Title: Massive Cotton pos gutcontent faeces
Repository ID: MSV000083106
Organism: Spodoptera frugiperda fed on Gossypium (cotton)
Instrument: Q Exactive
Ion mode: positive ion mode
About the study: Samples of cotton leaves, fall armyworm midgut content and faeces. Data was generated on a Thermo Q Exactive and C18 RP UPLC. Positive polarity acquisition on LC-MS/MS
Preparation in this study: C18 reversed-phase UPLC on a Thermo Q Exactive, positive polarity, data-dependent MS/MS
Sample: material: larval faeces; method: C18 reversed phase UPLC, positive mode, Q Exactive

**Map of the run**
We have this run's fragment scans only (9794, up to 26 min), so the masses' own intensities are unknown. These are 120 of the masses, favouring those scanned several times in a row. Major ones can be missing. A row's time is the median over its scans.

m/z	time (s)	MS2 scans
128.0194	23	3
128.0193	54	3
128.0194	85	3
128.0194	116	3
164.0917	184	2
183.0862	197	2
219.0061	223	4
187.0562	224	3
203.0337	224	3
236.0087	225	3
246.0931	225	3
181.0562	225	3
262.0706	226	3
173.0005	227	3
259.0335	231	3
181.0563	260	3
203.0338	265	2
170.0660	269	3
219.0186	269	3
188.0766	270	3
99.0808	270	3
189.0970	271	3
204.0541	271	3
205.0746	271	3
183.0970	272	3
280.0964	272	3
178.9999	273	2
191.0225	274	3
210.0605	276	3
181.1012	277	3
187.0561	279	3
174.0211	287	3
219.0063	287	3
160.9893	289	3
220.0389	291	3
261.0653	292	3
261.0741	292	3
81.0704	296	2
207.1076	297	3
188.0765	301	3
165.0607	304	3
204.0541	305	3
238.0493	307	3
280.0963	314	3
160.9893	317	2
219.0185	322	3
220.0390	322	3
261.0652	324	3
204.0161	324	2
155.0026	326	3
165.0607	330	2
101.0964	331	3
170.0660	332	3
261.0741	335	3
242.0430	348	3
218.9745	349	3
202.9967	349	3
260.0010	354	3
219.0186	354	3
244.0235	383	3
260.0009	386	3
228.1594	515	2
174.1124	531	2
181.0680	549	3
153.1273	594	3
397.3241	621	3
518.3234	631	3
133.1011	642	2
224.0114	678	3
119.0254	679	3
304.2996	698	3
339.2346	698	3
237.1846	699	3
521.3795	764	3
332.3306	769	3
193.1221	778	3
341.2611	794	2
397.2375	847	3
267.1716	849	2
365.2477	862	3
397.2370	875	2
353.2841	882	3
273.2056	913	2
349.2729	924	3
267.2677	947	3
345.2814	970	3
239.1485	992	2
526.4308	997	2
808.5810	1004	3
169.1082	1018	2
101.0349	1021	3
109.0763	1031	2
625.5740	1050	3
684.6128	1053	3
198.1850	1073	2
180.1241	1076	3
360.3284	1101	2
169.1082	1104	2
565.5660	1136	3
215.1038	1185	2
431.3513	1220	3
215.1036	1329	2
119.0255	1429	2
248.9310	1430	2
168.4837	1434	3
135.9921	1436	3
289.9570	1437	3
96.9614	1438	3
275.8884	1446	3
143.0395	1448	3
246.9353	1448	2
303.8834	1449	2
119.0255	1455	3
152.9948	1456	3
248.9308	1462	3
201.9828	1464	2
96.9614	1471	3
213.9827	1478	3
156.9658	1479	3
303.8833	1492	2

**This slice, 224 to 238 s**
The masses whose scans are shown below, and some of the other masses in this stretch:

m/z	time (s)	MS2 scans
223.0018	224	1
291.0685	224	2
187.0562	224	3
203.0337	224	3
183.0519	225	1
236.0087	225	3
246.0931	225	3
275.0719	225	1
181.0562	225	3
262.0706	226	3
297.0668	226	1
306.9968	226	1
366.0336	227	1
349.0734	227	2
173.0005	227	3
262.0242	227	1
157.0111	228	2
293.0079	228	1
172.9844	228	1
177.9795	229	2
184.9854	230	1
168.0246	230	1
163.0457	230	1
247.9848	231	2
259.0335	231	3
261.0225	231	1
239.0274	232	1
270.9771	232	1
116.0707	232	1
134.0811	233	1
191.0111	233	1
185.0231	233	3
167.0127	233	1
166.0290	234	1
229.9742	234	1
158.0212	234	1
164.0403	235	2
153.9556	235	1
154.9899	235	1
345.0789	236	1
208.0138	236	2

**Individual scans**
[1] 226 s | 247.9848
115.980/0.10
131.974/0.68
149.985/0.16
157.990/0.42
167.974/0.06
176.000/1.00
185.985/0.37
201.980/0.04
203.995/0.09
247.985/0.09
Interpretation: Reads as iron adduct ion (FeC6H10NO6+).

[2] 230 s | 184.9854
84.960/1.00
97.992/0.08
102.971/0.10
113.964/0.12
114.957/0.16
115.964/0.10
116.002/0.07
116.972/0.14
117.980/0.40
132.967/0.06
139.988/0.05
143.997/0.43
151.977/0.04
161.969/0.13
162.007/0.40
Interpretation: Reads as inorganic or metal-containing ion.

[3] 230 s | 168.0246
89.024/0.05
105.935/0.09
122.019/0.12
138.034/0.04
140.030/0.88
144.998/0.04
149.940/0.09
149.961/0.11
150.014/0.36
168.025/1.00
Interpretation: Ion formula probably C4H11NO2PS+.

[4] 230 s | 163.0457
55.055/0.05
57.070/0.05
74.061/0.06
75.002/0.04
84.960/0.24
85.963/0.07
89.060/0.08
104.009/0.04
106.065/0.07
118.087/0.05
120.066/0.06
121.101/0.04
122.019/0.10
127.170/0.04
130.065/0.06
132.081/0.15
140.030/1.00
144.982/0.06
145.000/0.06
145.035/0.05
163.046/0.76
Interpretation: Formula: undetermined. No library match.

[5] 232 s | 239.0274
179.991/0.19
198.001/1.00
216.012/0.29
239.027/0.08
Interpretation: Ion formula probably C7H8N2NaO6+. This ion alone may not settle the call.
Peaks: 179.991: C5H3NNaO5+ (loss of C2H5NO); 198.001: C5H5NNaO6+ (loss of C2H3N); 239.027: C7H8N2NaO6+ precursor

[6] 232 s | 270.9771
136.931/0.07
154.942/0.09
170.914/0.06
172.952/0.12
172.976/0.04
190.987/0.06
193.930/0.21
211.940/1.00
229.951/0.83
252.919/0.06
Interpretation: Reads as inorganic or metal-containing ion.

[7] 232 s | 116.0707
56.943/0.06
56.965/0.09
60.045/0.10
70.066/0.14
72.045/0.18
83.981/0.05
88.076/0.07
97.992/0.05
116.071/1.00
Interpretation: Composition C5H10NO2+; not identified further. This scan alone may not settle the call.
Peaks: 60.045: C2H6NO+ (loss of C3H4O); 70.066: C4H8N+ (loss of CH2O2); 72.045: C3H6NO+ (loss of C2H4O); 88.076: C4H10NO+ (loss of CO); 116.071: C5H10NO2+ precursor
Possible structures (probability): N,N-Bis(2-hydroxyethyl)formamide, O=CN(CCO)CCO as [M+H-H2O]+: 0.16; Proline, O=C(O)C1CCCN1 as [M+H]+: 0.03; not listed: 0.81

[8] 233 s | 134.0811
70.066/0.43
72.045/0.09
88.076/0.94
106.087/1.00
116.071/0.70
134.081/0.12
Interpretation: N,N-Bis(2-hydroxyethyl)formamide, C5H11NO3, [M+H]+, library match (level 2). SMILES O=CN(CCO)CCO.
Peaks: 70.066: C4H8N+ (loss of CH2O2 + H2O); 72.045: C3H6NO+ (loss of C2H6O2); 88.076: C4H10NO+ (loss of CH2O2); 106.087: C4H12NO2+ (loss of CO); 116.071: C5H10NO2+ (loss of H2O); 134.081: C5H12NO3+ precursor

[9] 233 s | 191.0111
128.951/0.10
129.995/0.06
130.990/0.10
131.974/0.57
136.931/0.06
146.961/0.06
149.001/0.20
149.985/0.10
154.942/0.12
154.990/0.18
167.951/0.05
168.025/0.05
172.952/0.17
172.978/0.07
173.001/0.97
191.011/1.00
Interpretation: Reads as inorganic or metal-containing ion.

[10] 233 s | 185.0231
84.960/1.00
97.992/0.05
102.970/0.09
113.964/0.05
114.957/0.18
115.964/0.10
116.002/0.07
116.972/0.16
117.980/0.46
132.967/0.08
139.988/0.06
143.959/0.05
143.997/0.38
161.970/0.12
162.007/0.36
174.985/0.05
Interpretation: Reads as inorganic or metal-containing ion.

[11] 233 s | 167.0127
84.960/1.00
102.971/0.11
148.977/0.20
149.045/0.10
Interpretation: Reads as inorganic or metal-containing ion. This scan alone may not settle the call.

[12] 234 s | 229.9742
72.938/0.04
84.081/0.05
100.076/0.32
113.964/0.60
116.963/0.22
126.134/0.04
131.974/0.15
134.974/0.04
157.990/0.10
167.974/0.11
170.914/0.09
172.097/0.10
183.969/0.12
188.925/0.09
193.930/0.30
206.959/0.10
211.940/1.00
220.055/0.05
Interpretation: Reads as inorganic or metal-containing ion.

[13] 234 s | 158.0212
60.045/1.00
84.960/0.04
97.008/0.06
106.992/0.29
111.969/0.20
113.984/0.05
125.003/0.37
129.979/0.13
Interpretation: Ion formula probably C2H9NO5P+. This ion alone may not settle the call.

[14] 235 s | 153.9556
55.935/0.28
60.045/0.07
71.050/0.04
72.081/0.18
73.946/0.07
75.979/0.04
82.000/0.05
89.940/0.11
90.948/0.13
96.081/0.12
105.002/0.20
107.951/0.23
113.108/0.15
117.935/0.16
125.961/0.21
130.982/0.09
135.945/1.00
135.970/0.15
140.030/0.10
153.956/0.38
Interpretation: Reads as inorganic or metal-containing ion.

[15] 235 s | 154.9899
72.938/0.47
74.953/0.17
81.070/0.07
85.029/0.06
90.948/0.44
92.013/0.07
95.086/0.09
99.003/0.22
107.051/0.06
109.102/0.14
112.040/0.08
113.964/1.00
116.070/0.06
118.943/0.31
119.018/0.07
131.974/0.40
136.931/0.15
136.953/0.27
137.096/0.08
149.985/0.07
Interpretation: Reads as inorganic or metal-containing ion.

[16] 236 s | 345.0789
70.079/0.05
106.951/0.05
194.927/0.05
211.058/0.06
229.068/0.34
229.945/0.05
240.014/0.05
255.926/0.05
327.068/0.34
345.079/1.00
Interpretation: Ion formula probably C12H18NaO10+. This ion alone may not settle the call.

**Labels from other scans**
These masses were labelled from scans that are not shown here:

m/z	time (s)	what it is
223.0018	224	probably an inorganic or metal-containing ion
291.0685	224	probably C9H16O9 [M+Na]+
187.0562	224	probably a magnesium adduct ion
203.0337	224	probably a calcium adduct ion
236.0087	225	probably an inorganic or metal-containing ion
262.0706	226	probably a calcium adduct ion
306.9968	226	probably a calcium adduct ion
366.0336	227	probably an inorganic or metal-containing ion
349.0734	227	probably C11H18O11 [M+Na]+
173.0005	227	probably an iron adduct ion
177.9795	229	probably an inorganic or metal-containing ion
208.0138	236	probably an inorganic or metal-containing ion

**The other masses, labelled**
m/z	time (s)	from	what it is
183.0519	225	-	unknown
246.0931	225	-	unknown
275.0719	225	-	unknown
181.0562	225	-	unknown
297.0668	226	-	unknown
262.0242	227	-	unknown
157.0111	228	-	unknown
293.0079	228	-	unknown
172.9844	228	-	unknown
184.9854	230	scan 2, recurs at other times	probably an inorganic or metal-containing ion (perhaps background, or a peak's tail)
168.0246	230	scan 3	tentatively C4H11NO2PS+
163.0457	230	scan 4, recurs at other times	unknown (perhaps background, or a peak's tail)
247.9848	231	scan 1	probably an iron adduct ion
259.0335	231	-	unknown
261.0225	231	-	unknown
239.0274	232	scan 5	tentatively C7H8N2NaO6+
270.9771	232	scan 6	probably an inorganic or metal-containing ion
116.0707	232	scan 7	probably C5H10NO2+
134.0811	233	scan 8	putatively N,N-Bis(2-hydroxyethyl)formamide, C5H11NO3 [M+H]+, usually a lab contaminant
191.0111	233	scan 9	probably an inorganic or metal-containing ion
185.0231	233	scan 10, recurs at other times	probably an inorganic or metal-containing ion (perhaps background, or a peak's tail)
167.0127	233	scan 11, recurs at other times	probably an inorganic or metal-containing ion (perhaps background, or a peak's tail)
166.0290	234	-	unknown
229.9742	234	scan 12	probably an inorganic or metal-containing ion
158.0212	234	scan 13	tentatively C2H9NO5P+
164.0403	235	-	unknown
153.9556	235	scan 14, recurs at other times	probably an inorganic or metal-containing ion (perhaps background, or a peak's tail)
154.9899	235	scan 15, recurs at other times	probably an inorganic or metal-containing ion (perhaps background, or a peak's tail)
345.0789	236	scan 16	tentatively C12H18NaO10+